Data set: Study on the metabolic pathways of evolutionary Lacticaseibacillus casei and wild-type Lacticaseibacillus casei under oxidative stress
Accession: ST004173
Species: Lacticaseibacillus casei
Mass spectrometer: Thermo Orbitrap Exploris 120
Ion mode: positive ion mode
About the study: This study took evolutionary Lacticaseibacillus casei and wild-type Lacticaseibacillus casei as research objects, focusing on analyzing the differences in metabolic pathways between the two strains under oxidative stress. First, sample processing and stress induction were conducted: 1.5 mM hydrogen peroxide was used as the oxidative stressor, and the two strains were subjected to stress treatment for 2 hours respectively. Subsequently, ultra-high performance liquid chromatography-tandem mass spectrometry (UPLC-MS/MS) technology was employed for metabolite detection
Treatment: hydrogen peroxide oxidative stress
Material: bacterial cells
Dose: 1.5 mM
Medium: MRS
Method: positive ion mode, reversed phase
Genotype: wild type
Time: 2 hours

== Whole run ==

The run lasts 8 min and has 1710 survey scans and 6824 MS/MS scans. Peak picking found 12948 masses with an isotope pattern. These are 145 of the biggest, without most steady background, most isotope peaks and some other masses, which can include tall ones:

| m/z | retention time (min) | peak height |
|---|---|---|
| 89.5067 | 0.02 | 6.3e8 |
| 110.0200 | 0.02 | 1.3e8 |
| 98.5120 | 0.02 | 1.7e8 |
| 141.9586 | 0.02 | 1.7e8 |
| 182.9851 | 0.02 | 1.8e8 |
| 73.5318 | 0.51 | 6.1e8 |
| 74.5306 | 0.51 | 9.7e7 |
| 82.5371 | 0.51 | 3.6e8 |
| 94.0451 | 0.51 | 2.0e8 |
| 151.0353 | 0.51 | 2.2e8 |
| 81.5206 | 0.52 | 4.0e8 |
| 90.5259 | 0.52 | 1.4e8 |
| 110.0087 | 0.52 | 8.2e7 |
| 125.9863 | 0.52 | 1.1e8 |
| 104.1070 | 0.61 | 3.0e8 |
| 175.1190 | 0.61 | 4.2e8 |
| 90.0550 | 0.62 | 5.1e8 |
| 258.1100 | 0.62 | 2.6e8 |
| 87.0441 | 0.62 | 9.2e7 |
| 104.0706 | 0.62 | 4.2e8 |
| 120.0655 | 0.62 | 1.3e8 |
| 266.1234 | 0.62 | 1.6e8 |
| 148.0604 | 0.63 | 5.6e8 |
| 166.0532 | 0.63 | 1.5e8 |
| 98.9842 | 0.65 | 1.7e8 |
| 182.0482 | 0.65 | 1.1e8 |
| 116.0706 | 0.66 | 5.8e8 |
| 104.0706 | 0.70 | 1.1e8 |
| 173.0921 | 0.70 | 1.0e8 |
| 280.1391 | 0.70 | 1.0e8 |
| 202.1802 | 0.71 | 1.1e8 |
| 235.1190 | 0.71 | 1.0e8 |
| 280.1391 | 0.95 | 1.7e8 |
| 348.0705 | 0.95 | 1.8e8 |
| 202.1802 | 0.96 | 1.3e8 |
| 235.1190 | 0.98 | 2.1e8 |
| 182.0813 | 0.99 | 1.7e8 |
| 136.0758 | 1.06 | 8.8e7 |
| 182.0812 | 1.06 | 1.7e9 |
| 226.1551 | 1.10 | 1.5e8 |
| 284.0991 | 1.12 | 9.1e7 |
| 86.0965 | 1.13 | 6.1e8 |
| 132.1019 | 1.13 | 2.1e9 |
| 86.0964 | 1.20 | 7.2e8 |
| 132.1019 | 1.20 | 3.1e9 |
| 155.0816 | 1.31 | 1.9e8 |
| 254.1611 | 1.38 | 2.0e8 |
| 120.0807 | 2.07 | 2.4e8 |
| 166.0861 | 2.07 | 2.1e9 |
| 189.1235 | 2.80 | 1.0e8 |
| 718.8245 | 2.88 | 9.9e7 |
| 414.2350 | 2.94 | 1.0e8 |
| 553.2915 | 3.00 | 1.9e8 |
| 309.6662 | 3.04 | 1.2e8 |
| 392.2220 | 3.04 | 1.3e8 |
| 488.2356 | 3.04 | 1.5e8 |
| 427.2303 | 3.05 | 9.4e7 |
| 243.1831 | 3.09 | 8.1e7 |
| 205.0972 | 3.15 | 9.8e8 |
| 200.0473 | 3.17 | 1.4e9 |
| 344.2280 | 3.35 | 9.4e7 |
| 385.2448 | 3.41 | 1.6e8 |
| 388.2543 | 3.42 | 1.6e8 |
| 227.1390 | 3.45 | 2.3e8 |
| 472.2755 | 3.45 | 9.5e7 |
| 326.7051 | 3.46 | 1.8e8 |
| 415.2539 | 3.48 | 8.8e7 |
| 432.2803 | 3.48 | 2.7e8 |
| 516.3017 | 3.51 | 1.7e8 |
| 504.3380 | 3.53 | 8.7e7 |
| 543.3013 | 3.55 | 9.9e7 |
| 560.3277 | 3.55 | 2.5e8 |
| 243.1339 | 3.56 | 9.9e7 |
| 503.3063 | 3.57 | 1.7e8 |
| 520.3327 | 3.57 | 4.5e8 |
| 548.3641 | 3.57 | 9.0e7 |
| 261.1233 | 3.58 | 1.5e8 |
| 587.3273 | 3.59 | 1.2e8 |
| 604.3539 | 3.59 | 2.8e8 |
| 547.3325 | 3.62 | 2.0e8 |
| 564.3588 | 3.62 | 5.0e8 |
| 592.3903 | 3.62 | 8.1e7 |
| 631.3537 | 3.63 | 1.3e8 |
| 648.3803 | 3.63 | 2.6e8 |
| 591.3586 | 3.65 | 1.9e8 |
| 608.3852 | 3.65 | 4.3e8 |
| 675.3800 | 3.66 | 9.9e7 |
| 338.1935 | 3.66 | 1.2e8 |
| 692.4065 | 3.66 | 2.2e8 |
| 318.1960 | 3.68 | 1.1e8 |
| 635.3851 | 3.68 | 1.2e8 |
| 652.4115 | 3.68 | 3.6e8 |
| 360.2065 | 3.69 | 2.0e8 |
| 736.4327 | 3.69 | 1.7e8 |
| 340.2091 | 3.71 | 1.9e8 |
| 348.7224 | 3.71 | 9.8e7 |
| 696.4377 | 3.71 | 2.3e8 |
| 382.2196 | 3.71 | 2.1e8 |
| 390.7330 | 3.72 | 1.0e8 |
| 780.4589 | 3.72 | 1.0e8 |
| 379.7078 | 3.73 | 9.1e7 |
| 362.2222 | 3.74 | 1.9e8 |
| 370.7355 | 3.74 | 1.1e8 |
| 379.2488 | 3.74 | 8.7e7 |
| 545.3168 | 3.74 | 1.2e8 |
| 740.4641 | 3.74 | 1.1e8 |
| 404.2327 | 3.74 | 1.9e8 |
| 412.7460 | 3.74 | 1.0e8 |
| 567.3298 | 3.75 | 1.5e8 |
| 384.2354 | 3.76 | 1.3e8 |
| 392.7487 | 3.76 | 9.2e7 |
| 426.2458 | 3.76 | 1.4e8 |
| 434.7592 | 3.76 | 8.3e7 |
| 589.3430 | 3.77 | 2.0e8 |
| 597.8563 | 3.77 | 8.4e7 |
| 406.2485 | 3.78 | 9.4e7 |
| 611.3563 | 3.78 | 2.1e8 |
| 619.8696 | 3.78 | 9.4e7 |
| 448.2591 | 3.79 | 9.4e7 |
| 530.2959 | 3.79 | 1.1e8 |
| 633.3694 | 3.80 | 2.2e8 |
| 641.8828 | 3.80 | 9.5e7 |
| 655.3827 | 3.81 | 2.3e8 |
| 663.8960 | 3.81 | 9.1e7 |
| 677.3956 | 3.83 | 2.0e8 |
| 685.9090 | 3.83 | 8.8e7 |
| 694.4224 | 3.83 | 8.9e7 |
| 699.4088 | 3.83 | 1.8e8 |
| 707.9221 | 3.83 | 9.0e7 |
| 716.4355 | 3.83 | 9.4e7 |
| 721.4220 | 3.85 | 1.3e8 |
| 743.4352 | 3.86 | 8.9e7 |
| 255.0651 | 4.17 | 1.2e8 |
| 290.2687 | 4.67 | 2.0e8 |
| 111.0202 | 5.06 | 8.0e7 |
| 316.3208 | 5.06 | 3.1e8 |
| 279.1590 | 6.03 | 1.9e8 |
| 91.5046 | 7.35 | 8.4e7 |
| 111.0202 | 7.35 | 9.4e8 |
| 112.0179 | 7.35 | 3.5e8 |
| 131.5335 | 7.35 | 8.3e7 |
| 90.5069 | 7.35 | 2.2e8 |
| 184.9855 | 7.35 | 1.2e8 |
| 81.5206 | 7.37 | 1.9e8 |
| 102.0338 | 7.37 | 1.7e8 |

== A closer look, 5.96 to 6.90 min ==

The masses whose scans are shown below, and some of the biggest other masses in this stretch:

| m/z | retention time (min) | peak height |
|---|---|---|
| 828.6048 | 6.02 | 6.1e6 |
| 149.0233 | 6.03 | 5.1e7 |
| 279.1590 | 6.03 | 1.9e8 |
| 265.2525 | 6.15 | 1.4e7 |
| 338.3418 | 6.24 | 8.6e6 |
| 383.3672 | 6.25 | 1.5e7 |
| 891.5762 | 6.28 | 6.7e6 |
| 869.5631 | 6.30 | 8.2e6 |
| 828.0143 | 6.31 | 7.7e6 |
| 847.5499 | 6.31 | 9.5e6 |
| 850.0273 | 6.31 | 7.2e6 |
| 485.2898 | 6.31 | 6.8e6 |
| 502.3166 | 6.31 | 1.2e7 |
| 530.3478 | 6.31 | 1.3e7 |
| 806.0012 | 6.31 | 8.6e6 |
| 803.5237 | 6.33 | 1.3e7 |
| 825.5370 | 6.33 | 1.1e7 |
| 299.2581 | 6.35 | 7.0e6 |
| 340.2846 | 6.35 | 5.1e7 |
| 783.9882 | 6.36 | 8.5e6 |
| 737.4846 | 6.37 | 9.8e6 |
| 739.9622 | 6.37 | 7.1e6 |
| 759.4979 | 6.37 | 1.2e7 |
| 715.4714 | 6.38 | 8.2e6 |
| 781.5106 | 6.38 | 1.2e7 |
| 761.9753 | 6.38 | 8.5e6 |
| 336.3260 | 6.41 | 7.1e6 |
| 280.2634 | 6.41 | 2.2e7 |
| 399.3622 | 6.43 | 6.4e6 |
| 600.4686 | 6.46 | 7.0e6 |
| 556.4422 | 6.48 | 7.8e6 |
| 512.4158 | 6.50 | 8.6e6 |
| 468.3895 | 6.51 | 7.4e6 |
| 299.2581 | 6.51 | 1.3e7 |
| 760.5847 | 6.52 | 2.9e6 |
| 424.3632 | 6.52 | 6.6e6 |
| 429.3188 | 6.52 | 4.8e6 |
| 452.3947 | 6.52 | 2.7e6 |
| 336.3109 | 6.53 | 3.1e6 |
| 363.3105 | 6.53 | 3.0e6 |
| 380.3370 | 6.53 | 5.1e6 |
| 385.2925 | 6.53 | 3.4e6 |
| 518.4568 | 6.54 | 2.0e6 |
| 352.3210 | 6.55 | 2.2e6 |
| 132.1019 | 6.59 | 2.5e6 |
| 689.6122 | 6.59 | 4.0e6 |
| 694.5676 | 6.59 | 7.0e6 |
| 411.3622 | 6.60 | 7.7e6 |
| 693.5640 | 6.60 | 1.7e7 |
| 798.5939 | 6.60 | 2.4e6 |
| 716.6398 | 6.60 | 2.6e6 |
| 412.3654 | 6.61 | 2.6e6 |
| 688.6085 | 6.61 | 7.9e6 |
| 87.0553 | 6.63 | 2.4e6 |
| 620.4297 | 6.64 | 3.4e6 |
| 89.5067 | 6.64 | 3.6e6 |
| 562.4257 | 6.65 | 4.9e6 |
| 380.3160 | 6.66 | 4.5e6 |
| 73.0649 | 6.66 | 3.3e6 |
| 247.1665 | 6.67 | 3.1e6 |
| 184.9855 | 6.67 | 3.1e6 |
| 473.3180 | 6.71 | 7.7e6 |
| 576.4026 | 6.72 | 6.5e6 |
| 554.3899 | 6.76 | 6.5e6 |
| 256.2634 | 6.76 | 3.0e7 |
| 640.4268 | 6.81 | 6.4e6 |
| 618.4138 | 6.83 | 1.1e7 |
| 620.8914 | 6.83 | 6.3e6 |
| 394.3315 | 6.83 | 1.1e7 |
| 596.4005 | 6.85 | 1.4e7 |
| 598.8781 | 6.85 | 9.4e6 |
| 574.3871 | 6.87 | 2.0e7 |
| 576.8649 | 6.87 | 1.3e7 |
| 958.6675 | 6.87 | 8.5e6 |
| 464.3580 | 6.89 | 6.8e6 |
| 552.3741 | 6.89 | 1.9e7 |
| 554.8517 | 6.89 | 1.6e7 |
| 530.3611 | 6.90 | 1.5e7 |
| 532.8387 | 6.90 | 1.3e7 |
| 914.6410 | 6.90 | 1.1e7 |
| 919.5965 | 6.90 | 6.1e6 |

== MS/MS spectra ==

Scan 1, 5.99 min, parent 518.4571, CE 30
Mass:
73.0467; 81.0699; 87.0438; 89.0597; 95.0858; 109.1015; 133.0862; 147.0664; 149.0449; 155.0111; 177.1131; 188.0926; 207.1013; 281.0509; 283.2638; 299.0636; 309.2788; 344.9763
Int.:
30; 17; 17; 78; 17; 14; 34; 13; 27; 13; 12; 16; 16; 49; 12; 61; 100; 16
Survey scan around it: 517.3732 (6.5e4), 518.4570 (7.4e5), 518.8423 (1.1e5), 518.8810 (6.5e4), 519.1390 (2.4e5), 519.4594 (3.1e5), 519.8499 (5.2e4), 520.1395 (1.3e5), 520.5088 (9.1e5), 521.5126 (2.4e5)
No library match. Formula: undetermined. By mass alone: 149.0449 C5H9O5+, 147.0664 C7H7N4+, 133.0862 C6H13O3+, 109.1015 C8H13+, 95.0858 C7H11+, 89.0597 C4H9O2+, 87.0438 C4H7O2+, 81.0699 C6H9+. Commonly read as 133.0862 (polyethylene glycol unit), 89.0597 (polyethylene glycol unit), though other structures fit.

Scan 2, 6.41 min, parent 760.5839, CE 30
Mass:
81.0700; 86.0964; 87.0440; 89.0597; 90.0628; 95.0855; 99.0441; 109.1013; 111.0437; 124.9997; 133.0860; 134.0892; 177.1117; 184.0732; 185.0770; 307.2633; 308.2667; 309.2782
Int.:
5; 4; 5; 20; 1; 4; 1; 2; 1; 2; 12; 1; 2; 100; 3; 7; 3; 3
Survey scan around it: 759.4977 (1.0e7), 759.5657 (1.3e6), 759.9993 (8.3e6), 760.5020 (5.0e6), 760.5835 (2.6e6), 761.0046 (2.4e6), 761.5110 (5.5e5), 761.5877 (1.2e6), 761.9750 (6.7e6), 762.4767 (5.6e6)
Probably PC 34:1, C42H82NO8P, as [M+H]+. Confidence 0.70. The spectrum may be mixed.
Peak formulas, by exact mass: 81.0700 = C6H9+; 87.0440 = C4H7O2+; 95.0855 = C7H11+; 184.0732 = C5H15NO4P+; 307.2633 = C20H35O2+

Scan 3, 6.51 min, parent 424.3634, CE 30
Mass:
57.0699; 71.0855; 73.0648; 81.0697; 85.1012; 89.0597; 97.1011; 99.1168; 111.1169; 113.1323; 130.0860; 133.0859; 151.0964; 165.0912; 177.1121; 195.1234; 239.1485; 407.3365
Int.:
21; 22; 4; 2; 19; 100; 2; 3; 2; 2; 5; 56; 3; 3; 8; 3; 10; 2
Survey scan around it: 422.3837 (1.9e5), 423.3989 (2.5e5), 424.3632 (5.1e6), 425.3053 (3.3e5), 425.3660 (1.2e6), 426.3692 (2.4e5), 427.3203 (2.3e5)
[M+NH4]+ of C22H46O6; a weak lead is Laureth-5, CCCCCCCCCCCCOCCOCCOCCOCCOCCO or something close to it. Confidence 0.69. Class: Organooxygen compounds.
Peak formulas, by exact mass: 57.0699 = C4H9+; 71.0855 = C5H11+; 73.0648 = C4H9O+; 85.1012 = C6H13+; 239.1485 = C10H23O6+ loss of C12H27N

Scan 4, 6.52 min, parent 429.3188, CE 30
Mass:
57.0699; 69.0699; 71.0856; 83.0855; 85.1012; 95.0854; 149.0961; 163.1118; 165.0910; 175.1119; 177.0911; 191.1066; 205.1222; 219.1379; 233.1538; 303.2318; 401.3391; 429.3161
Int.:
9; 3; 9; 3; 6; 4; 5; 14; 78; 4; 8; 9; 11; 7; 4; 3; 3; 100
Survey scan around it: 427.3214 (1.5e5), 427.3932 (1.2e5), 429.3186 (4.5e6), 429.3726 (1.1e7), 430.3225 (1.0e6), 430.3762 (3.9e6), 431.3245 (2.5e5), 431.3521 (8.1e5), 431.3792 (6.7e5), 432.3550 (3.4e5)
Appears at about the same time as scan 3, and together they fit one molecule, C22H46O6, as [M+NH4]+ there and [M+Na]+ here. [M+Na]+ of C22H46O6; a weak lead is Laureth-5, CCCCCCCCCCCCOCCOCCOCCOCCOCCO or something close to it. Confidence 0.64. Class: Organooxygen compounds. Another ion of the same compound would help confirm this. The spectrum may be mixed.
Peak formulas, by exact mass: 57.0699 = C4H9+; 71.0856 = C5H11+; 85.1012 = C6H13+; 95.0854 = C7H11+; 149.0961 = C10H13O+; 163.1118 = C11H15O+; 165.0910 = C10H13O2+; 175.1119 = C12H15O+; 429.3161 = C22H46NaO6+ precursor

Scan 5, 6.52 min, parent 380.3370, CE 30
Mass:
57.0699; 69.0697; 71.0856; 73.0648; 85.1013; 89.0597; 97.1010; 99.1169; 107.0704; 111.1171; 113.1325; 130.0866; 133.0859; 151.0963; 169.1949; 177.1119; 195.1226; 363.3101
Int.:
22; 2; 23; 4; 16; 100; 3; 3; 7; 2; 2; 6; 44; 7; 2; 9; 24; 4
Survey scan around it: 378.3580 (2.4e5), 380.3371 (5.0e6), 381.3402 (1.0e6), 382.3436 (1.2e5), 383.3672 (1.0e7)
[M+NH4]+ of C20H42O5; probably 3,6,9,12-Tetraoxatetracosan-1-ol, CCCCCCCCCCCCOCCOCCOCCOCCO or a near isomer. Confidence 0.81. Class: Organooxygen compounds.
Peak formulas, by exact mass: 57.0699 = C4H9+; 71.0856 = C5H11+; 85.1013 = C6H13+; 107.0704 = C4H11O3+; 151.0963 = C6H15O4+; 195.1226 = C8H19O5+ loss of C12H27N; 363.3101 = C20H43O5+ loss of NH3

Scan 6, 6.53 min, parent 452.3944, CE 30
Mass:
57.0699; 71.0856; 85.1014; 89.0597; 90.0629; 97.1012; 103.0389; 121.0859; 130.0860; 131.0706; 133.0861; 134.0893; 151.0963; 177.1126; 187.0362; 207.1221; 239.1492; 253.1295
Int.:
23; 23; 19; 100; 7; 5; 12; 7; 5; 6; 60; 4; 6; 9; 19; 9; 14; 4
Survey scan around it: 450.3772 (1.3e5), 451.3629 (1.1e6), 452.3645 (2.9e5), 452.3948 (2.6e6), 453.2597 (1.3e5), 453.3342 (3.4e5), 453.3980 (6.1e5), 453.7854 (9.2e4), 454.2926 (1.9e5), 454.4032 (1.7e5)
[M+NH4]+ of C24H50O6; a weak lead is CCCCCCCCCCCCCCOCCOCCOCCOCCOCCO or something close to it. Confidence 0.52. Class: Organooxygen compounds.
Peak formulas, by exact mass: 57.0699 = C4H9+; 71.0856 = C5H11+; 85.1014 = C6H13+; 97.1012 = C7H13+; 103.0389 = C4H7O3+; 121.0859 = C5H13O3+; 131.0706 = C6H11O3+; 151.0963 = C6H15O4+; 207.1221 = C9H19O5+; 239.1492 = C10H23O6+

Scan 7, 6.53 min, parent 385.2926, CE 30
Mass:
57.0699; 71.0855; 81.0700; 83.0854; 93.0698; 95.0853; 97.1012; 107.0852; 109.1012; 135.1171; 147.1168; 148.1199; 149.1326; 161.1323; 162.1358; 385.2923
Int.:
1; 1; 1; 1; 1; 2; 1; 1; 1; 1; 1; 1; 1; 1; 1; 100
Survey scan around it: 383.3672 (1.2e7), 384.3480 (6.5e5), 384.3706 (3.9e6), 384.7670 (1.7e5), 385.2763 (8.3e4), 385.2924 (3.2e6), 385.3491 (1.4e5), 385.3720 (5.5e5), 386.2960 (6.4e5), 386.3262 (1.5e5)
Comes out with scan 5, and together they fit one molecule, C20H42O5, as [M+NH4]+ there and [M+Na]+ here. [M+Na]+ of C20H42O5; probably 3,6,9,12-Tetraoxatetracosan-1-ol, CCCCCCCCCCCCOCCOCCOCCOCCO or a near isomer. Confidence 0.84. Class: Organooxygen compounds. Another ion of the same compound would help confirm this.
Peak formulas, by exact mass: 57.0699 = C4H9+; 71.0855 = C5H11+; 81.0700 = C6H9+; 83.0854 = C6H11+; 93.0698 = C7H9+; 95.0853 = C7H11+; 97.1012 = C7H13+; 107.0852 = C8H11+; 109.1012 = C8H13+; 135.1171 = C10H15+; 147.1168 = C11H15+; 149.1326 = C11H17+; 161.1323 = C12H17+; 385.2923 = C20H42NaO5+ precursor

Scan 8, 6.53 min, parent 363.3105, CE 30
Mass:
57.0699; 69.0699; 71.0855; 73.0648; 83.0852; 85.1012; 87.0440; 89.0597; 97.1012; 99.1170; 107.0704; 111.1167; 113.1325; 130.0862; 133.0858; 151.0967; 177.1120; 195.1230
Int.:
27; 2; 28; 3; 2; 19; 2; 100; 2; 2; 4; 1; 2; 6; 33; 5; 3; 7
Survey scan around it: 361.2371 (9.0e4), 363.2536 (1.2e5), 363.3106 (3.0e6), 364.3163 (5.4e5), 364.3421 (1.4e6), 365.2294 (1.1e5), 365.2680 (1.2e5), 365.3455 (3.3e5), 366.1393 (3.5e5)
Appears at about the same time as scan 5, and the two masses fit one molecule, C20H42O5, as [M+NH4]+ there and [M+H]+ here. 3,6,9,12-Tetraoxatetracosan-1-ol, C20H42O5, [M+H]+, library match (level 2). SMILES O(CCCCCCCCCCCC)CCOCCOCCOCCO Chain, branch and double-bond positions are not determined.
Peak formulas, by exact mass: 57.0699 = C4H9+; 69.0699 = C5H9+; 71.0855 = C5H11+; 73.0648 = C4H9O+; 83.0852 = C6H11+; 85.1012 = C6H13+; 87.0440 = C4H7O2+; 97.1012 = C7H13+; 99.1170 = C7H15+; 107.0704 = C4H11O3+; 111.1167 = C8H15+; 113.1325 = C8H17+; 151.0967 = C6H15O4+; 195.1230 = C8H19O5+ loss of C12H24

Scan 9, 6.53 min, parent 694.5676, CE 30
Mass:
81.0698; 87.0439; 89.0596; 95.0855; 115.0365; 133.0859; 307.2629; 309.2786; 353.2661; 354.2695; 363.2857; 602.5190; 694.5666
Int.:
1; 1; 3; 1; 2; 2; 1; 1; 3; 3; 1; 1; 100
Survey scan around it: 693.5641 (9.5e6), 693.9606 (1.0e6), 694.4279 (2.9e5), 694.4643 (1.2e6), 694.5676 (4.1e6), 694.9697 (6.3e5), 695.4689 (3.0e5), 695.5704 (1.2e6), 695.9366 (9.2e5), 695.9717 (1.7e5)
Tentative composition C40H78NaO7+. The selected precursor is its M+1 isotope peak. Confidence 0.75.

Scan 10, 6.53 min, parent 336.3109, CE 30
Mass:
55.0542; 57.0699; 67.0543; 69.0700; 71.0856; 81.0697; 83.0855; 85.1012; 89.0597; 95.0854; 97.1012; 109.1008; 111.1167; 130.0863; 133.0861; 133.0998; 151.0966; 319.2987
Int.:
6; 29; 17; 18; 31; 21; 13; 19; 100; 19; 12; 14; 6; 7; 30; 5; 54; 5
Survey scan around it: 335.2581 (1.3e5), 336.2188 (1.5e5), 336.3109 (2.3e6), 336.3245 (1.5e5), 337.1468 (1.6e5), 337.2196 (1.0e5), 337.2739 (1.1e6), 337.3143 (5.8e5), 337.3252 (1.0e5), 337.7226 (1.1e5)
[M+NH4]+ of C18H38O4; probably Triethylene Glycol Monododecyl Ether, CCCCCCCCCCCCOCCOCCOCCO or a near isomer. Confidence 0.75. Class: Organooxygen compounds.
Peak formulas, by exact mass: 55.0542 = C4H7+; 57.0699 = C4H9+; 67.0543 = C5H7+; 69.0700 = C5H9+; 71.0856 = C5H11+; 81.0697 = C6H9+; 83.0855 = C6H11+; 85.1012 = C6H13+; 95.0854 = C7H11+; 97.1012 = C7H13+; 109.1008 = C8H13+; 111.1167 = C8H15+; 151.0966 = C6H15O4+ loss of C12H27N

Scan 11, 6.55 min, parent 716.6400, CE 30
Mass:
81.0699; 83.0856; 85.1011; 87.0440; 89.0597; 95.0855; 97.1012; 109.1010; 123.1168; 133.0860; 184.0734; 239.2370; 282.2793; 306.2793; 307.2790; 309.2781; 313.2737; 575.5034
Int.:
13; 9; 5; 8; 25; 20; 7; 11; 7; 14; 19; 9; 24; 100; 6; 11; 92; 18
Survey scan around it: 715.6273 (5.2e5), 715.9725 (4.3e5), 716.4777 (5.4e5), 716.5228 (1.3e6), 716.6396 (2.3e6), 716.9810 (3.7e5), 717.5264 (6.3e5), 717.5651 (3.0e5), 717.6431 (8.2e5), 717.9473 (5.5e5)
Tentative composition C42H86NO7+. The call may need more than this one scan. Confidence 0.78. The spectrum may be mixed.
Peak formulas, by exact mass: 81.0699 = C6H9+; 83.0856 = C6H11+; 85.1011 = C6H13+; 87.0440 = C4H7O2+; 95.0855 = C7H11+; 97.1012 = C7H13+; 109.1010 = C8H13+; 123.1168 = C9H15+; 239.2370 = C16H31O+; 282.2793 = C18H36NO+; 306.2793 = C20H36NO+; 309.2781 = C20H37O2+; 313.2737 = C19H37O3+

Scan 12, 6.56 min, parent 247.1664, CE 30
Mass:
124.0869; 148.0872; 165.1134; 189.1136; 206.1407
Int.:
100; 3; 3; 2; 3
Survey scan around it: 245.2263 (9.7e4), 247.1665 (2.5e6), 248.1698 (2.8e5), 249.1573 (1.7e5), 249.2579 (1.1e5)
Tentative composition C12H19N6+. Confidence 0.74.
Peak formulas, by exact mass: 124.0869 = C6H10N3+ loss of C6H9N3

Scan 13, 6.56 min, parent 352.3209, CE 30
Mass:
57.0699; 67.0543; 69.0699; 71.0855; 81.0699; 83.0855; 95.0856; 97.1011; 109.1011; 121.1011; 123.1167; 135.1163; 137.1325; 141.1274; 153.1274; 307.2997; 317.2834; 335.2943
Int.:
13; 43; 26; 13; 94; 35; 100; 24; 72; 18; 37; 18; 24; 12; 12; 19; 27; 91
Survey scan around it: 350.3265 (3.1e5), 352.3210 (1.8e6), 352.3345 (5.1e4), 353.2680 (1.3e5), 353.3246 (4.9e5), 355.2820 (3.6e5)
Tentatively the lipid FA 22:3 (C22H38O2, [M+NH4]+). Confidence 0.54.
Peak formulas, by exact mass: 57.0699 = C4H9+; 67.0543 = C5H7+; 69.0699 = C5H9+; 71.0855 = C5H11+; 81.0699 = C6H9+; 83.0855 = C6H11+; 95.0856 = C7H11+; 97.1011 = C7H13+; 109.1011 = C8H13+; 121.1011 = C9H13+; 123.1167 = C9H15+; 135.1163 = C10H15+; 137.1325 = C10H17+; 141.1274 = C9H17O+; 153.1274 = C10H17O+ loss of C12H25NO; 307.2997 = C21H39O+ loss of CH3NO; 317.2834 = C22H37O+ loss of H2O + NH3; 335.2943 = C22H39O2+ loss of NH3

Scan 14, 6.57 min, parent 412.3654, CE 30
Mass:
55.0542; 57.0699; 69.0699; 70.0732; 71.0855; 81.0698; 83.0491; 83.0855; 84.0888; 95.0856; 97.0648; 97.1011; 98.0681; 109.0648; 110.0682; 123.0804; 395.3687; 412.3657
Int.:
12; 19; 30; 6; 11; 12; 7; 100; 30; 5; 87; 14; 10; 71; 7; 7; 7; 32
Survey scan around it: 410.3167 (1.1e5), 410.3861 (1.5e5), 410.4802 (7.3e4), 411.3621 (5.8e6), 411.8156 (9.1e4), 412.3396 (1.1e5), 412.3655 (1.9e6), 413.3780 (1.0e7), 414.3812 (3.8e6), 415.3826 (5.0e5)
Tentatively Stigmasta-4,22-dien-3-one, CCC(C=CC(C)C1CCC2C3CCC4=CC(=O)CCC4(C)C3CCC12C)C(C)C (C29H46O, [M+H]+). Confidence 0.51. Class: Steroids and steroid derivatives. The selected precursor is its M+1 isotope peak.

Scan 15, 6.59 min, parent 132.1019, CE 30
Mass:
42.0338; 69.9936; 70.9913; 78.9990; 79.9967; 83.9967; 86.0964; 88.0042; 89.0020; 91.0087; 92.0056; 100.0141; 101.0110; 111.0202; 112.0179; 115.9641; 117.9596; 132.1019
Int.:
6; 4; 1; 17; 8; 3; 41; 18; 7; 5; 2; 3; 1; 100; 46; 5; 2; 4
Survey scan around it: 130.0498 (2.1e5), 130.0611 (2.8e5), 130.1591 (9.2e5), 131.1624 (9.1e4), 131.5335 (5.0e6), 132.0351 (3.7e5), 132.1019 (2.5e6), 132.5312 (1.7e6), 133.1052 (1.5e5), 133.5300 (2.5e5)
Composition C6H14NO2+; not identified further. Much of the strong signal is not assigned to this ion. The spectrum may be mixed.

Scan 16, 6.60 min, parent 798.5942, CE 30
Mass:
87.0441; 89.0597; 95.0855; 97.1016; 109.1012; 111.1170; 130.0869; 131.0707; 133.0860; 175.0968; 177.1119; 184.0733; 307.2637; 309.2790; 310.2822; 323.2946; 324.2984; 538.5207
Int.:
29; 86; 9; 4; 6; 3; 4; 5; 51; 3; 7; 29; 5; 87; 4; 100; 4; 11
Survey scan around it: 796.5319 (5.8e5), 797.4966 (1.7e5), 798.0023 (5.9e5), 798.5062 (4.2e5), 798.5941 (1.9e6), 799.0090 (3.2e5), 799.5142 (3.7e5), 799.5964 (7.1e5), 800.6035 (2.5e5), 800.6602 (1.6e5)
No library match. Formula: undetermined. By mass alone: 133.0860 C6H13O3+, 131.0707 C6H11O3+, 109.1012 C8H13+, 95.0855 C7H11+, 89.0597 C4H9O2+, 87.0441 C4H7O2+. Commonly read as 133.0860 (polyethylene glycol unit), 89.0597 (polyethylene glycol unit), though other structures fit.

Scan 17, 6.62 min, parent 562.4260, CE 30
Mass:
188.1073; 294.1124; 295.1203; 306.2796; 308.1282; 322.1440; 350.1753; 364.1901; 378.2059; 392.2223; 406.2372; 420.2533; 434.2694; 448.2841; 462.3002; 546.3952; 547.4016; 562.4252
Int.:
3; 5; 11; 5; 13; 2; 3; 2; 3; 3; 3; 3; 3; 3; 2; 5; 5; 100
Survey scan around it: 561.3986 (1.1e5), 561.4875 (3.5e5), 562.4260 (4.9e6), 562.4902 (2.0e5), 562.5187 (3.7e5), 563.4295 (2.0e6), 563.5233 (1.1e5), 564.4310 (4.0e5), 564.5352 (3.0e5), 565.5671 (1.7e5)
The ion is best explained as C37H56NO3+.
Peak formulas, by exact mass: 188.1073 = C12H14NO+; 294.1124 = C18H16NO3+; 295.1203 = C18H17NO3+•; 306.2796 = C20H36NO+; 308.1282 = C19H18NO3+; 322.1440 = C20H20NO3+; 350.1753 = C22H24NO3+; 364.1901 = C23H26NO3+ loss of C14H30; 378.2059 = C24H28NO3+ loss of C13H28; 392.2223 = C25H30NO3+ loss of C12H26; 406.2372 = C26H32NO3+ loss of C11H24; 420.2533 = C27H34NO3+ loss of C10H22; 434.2694 = C28H36NO3+ loss of C9H20; 448.2841 = C29H38NO3+ loss of C8H18; 462.3002 = C30H40NO3+ loss of C7H16; 546.3952 = C36H52NO3+ loss of CH4; 547.4016 = C36H53NO3+•; 562.4252 = C37H56NO3+ precursor

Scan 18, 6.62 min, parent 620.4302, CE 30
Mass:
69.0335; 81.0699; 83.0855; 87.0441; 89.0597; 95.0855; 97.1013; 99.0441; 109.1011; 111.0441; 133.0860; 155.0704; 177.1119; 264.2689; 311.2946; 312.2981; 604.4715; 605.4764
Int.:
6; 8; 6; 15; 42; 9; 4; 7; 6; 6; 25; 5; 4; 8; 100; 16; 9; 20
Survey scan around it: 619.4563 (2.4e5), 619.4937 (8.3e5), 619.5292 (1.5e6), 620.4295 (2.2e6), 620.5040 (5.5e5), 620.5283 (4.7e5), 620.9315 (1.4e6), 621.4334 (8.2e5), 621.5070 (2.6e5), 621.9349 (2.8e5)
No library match. Formula: undetermined. By mass alone: 133.0860 C6H13O3+, 111.0441 C6H7O2+, 109.1011 C8H13+, 99.0441 C5H7O2+, 95.0855 C7H11+, 89.0597 C4H9O2+, 87.0441 C4H7O2+, 83.0855 C6H11+, 81.0699 C6H9+, 69.0335 C4H5O+. Commonly read as 133.0860 (polyethylene glycol unit), 89.0597 (polyethylene glycol unit), though other structures fit. The spectrum may be mixed.

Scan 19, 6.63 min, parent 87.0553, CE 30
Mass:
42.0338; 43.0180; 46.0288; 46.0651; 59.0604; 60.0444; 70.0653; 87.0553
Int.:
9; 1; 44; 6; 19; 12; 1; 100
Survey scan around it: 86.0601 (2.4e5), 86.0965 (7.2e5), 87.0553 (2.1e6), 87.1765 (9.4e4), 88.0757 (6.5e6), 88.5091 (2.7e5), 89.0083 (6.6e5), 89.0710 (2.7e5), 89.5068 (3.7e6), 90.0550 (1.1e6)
Composition C3H7N2O+; not identified further. Confidence 1.00.
Peak formulas, by exact mass: 42.0338 = C2H4N+ loss of CH3NO; 46.0288 = CH4NO+ loss of C2H3N; 59.0604 = C2H7N2+ loss of CO; 60.0444 = C2H6NO+ loss of HCN; 87.0553 = C3H7N2O+ precursor

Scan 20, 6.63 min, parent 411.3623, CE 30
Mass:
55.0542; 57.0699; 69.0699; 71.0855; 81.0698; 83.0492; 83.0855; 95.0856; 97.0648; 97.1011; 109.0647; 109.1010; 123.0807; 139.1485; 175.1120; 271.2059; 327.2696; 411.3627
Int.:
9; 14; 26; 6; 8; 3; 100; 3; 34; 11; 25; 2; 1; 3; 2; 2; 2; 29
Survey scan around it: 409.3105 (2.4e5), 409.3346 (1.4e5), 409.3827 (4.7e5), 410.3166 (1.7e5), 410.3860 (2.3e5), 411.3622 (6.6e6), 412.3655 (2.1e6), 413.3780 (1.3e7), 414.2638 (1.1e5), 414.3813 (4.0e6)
Composition C29H47O+; not identified further. Confidence 1.00. Class: Steroids and steroid derivatives.
Peak formulas, by exact mass: 55.0542 = C4H7+; 57.0699 = C4H9+; 69.0699 = C5H9+; 71.0855 = C5H11+; 81.0698 = C6H9+; 83.0855 = C6H11+; 97.0648 = C6H9O+; 97.1011 = C7H13+; 109.0647 = C7H9O+; 411.3627 = C29H47O+ precursor

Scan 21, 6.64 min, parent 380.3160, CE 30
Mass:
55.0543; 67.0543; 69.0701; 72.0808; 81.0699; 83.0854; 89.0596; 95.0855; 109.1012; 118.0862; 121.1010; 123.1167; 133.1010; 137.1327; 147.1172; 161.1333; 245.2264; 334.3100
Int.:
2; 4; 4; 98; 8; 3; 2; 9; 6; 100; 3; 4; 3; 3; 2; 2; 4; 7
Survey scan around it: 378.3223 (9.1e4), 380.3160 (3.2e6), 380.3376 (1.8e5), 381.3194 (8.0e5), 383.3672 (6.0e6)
C23H42NO3+; most likely C23H41NO3 as [M+H]+. No structure assigned. Confidence 0.97. Class: Carboxylic acids and derivatives.
Peak formulas, by exact mass: 67.0543 = C5H7+; 72.0808 = C4H10N+; 81.0699 = C6H9+; 95.0855 = C7H11+; 109.1012 = C8H13+; 118.0862 = C5H12NO2+; 245.2264 = C18H29+ loss of C5H13NO3; 334.3100 = C22H40NO+ loss of CH2O2

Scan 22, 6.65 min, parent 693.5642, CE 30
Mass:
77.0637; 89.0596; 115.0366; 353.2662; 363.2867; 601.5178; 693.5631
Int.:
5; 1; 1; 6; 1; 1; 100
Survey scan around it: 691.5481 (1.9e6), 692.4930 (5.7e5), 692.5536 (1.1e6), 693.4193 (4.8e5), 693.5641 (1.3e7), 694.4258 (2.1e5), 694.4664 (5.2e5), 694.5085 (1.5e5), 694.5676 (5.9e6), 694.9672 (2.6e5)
Tentative composition C40H78NaO7+. Confidence 0.76.
Peak formulas, by exact mass: 115.0366 = C3H8NaO3+; 353.2662 = C19H38NaO4+; 363.2867 = C21H40NaO3+; 693.5631 = C40H78NaO7+ precursor

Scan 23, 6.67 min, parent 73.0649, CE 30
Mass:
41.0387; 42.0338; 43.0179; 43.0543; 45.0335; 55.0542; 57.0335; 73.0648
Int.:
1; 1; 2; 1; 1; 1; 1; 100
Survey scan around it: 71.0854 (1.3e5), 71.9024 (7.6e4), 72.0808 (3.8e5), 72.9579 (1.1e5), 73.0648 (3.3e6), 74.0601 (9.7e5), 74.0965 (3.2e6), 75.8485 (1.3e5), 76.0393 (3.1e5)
Tentatively Butanone, CCC(C)=O (C4H8O, [M+H]+). Confidence 0.56. Class: Organooxygen compounds.
Peak formulas, by exact mass: 41.0387 = C3H5+ loss of CH4O; 43.0179 = C2H3O+ loss of C2H6; 43.0543 = C3H7+ loss of CH2O; 45.0335 = C2H5O+ loss of C2H4; 55.0542 = C4H7+ loss of H2O; 57.0335 = C3H5O+ loss of CH4; 73.0648 = C4H9O+ precursor
Ranked candidates for C4H8O [M+H]+: Butanone, CCC(C)=O: 56%; 2-methylpropanal, CC(C)C=O: 10%; Butanal, CCCC=O: 5%; 2,3-Epoxybutane, CC1OC1C: 4%; none of these: 25%

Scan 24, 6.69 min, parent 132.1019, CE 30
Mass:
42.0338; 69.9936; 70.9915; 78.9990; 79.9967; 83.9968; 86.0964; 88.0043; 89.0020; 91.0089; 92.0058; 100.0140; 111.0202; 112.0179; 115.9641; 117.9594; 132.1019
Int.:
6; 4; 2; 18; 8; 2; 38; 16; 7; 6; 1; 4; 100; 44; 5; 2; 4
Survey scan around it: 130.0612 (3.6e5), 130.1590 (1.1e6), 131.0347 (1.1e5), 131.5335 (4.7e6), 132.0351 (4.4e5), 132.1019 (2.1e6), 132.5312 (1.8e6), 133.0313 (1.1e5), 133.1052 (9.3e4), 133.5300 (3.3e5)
Composition C6H14NO2+; not identified further. Much of the strong signal is not assigned to this ion. The spectrum may be mixed.

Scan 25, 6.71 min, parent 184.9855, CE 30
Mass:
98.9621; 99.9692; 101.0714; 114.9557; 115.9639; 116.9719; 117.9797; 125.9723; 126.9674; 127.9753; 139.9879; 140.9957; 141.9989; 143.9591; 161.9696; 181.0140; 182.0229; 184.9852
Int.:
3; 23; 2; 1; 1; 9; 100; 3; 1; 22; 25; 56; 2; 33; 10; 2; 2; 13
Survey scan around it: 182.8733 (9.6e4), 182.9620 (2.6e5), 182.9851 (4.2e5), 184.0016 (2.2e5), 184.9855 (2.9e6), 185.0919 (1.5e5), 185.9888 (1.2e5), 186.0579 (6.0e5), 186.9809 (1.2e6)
Likely inorganic or metal-containing ion. Confidence 0.80.

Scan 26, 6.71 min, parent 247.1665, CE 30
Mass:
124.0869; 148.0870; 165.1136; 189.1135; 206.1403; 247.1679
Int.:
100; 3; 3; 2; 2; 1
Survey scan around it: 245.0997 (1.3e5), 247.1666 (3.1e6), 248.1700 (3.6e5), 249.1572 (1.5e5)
Tentative composition C12H19N6+. Confidence 0.74.
Peak formulas, by exact mass: 124.0869 = C6H10N3+ loss of C6H9N3; 247.1679 = C12H19N6+ precursor

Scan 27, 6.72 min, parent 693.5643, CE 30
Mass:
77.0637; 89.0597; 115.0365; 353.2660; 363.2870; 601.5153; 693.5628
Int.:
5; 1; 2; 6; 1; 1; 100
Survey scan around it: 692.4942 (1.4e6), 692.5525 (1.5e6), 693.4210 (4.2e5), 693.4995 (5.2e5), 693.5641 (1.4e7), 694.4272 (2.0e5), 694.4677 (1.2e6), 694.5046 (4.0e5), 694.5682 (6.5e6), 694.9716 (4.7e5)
Tentative composition C40H78NaO7+. Confidence 0.60.
Peak formulas, by exact mass: 115.0365 = C3H8NaO3+; 353.2660 = C19H38NaO4+; 363.2870 = C21H40NaO3+; 601.5153 = C37H70NaO4+ loss of C3H8O3; 693.5628 = C40H78NaO7+ precursor

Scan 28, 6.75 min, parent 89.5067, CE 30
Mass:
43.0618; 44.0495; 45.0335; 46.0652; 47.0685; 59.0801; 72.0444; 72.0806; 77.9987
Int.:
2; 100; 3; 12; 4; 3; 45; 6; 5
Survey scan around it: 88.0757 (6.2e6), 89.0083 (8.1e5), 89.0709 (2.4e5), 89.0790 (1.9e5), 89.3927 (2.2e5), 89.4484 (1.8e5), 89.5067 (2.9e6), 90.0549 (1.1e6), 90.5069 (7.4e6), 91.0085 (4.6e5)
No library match. Formula: undetermined. The spectrum may be mixed.

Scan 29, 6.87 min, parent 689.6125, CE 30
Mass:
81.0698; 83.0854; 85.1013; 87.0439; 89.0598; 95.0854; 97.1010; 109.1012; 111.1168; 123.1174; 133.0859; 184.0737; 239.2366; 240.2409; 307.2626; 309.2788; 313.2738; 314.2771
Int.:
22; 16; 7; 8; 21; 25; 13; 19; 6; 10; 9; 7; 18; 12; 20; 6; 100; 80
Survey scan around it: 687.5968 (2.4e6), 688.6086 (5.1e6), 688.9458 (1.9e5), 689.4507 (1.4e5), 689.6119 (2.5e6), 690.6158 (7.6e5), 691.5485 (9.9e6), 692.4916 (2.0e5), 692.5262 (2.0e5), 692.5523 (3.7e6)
C40H82NO7+; most likely C40H78O7 as [M+NH4]+. No structure assigned. The selected precursor is its M+1 isotope peak. Confidence 0.78.

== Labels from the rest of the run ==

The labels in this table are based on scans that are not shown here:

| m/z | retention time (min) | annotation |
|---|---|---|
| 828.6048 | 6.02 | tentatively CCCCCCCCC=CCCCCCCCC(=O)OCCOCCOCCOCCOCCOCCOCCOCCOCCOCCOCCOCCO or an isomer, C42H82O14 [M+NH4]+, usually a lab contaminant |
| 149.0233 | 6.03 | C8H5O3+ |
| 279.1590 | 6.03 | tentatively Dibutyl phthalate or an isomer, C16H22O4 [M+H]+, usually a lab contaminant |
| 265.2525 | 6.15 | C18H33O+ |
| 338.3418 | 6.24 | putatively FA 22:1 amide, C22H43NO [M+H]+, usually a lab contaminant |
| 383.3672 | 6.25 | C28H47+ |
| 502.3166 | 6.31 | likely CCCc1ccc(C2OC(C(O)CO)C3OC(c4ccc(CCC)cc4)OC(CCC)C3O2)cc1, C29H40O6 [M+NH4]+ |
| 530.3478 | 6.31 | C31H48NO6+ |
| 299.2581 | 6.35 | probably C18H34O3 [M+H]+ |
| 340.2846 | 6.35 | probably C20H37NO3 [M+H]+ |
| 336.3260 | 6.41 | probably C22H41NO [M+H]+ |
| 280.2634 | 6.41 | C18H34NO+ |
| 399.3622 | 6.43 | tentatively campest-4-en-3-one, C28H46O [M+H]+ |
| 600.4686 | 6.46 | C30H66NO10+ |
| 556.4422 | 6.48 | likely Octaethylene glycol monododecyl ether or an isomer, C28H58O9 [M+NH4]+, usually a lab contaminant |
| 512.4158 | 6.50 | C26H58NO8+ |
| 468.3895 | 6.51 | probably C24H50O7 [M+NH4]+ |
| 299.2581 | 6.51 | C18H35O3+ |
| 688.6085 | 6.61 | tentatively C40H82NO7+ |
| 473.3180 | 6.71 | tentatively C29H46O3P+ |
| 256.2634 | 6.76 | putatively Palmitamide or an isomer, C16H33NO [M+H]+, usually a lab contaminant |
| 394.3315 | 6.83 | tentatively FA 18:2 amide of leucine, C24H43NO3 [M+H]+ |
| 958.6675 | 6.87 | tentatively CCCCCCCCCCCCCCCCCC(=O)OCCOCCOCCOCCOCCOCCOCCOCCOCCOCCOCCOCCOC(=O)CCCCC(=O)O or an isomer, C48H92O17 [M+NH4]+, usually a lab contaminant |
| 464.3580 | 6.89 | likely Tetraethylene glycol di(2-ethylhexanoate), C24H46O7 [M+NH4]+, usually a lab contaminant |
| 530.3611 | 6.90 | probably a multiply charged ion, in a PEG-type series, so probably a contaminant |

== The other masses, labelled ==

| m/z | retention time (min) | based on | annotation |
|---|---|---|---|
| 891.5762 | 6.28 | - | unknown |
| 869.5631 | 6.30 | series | probably an ethoxylated polymer, in a series with steps of C2H4O |
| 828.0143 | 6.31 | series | probably an ethoxylated polymer, in a series with steps of C2H4O |
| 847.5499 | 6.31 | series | probably an ethoxylated polymer, in a series with steps of C2H4O |
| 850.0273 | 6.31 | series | probably an ethoxylated polymer, in a series with steps of C2H4O |
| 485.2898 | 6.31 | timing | probably [M+H]+ of the molecule that gives 502.3166 (C29H40O6) |
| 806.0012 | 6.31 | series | probably an ethoxylated polymer, in a series with steps of C2H4O |
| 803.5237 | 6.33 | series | probably an ethoxylated polymer, in a series with steps of C2H4O |
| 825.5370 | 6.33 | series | probably an ethoxylated polymer, in a series with steps of C2H4O |
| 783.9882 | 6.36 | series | probably an ethoxylated polymer, in a series with steps of C2H4O |
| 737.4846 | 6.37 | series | probably an ethoxylated polymer, in a series with steps of C2H4O |
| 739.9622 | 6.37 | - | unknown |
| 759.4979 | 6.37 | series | probably an ethoxylated polymer, in a series with steps of C2H4O |
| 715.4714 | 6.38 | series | probably an ethoxylated polymer, in a series with steps of C2H4O |
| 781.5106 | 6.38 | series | probably an ethoxylated polymer, in a series with steps of C2H4O |
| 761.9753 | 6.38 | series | probably an ethoxylated polymer, in a series with steps of C2H4O |
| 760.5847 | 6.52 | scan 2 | likely PC 34:1, C42H82NO8P [M+H]+ (the spectrum may be mixed) |
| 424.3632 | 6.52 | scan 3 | tentatively Laureth-5 or an isomer, C22H46O6 [M+NH4]+, usually a lab contaminant |
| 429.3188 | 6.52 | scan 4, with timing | probably [M+Na]+ of the molecule that gives 424.3632 (tentatively Laureth-5 or an isomer), usually a lab contaminant |
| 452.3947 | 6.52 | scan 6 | tentatively CCCCCCCCCCCCCCOCCOCCOCCOCCOCCO or an isomer, C24H50O6 [M+NH4]+, usually a lab contaminant |
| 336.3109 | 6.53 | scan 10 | likely Triethylene Glycol Monododecyl Ether or an isomer, C18H38O4 [M+NH4]+, usually a lab contaminant |
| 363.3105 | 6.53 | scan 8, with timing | probably [M+H]+ of the molecule that gives 380.3370 (likely 3,6,9,12-Tetraoxatetracosan-1-ol or an isomer), usually a lab contaminant |
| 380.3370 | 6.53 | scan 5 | likely 3,6,9,12-Tetraoxatetracosan-1-ol or an isomer, C20H42O5 [M+NH4]+, usually a lab contaminant |
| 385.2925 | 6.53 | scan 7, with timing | probably [M+Na]+ of the molecule that gives 380.3370 (likely 3,6,9,12-Tetraoxatetracosan-1-ol or an isomer), usually a lab contaminant |
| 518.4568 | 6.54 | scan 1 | unknown |
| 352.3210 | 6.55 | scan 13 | tentatively FA 22:3, C22H38O2 [M+NH4]+ |
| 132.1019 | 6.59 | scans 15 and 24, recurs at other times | probably C6H14NO2+ (the spectrum may be mixed) (perhaps background, or a peak's tail) |
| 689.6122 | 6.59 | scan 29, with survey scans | probably an isotope peak of 688.6085 |
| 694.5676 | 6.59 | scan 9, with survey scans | probably an isotope peak of 693.5640 |
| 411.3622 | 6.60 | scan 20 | C29H47O+ |
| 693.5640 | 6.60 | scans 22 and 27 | tentatively C40H78NaO7+ |
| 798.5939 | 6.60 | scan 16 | unknown |
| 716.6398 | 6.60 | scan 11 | tentatively C42H86NO7+ (the spectrum may be mixed) |
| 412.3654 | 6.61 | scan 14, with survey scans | probably an isotope peak of 411.3622 |
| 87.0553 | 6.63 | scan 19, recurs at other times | C3H7N2O+ (perhaps background, or a peak's tail) |
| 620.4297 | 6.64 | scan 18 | unknown |
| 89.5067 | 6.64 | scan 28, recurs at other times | unknown (perhaps background, or a peak's tail) |
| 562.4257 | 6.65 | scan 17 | C37H56NO3+ |
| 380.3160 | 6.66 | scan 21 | probably C23H41NO3 [M+H]+ |
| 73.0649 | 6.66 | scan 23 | tentatively Butanone, C4H8O [M+H]+ |
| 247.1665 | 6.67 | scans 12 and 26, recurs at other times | tentatively C12H19N6+ (perhaps background, or a peak's tail) |
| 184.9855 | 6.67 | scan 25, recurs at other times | probably an inorganic or metal-containing ion (perhaps background, or a peak's tail) |
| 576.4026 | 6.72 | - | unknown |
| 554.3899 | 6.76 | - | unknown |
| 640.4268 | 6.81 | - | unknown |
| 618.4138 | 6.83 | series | probably an ethoxylated polymer, in a series with steps of C2H4O |
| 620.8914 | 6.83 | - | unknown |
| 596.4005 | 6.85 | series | probably an ethoxylated polymer, in a series with steps of C2H4O |
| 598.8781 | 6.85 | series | probably an ethoxylated polymer, in a series with steps of C2H4O |
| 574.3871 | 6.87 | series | probably an ethoxylated polymer, in a series with steps of C2H4O |
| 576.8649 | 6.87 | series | probably an ethoxylated polymer, in a series with steps of C2H4O |
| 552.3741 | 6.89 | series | probably an ethoxylated polymer, in a series with steps of C2H4O |
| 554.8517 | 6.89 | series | probably an ethoxylated polymer, in a series with steps of C2H4O |
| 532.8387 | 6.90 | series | probably an ethoxylated polymer, in a series with steps of C2H4O |
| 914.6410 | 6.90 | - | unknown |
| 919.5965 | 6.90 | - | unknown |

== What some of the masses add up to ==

- At 6.31 min, 2 masses probably come from one molecule, likely CCCc1ccc(C2OC(C(O)CO)C3OC(c4ccc(CCC)cc4)OC(CCC)C3O2)cc1 (C29H40O6): 502.3166 [M+NH4]+ and 485.2898 [M+H]+.
- At 6.52 min, 2 masses probably come from one molecule, tentatively Laureth-5 or an isomer (C22H46O6), usually a lab contaminant: 424.3632 [M+NH4]+ and 429.3188 [M+Na]+.
- At 6.53 min, 3 masses probably come from one molecule, likely 3,6,9,12-Tetraoxatetracosan-1-ol or an isomer (C20H42O5), usually a lab contaminant: 380.3370 [M+NH4]+, 363.3105 [M+H]+ and 385.2925 [M+Na]+.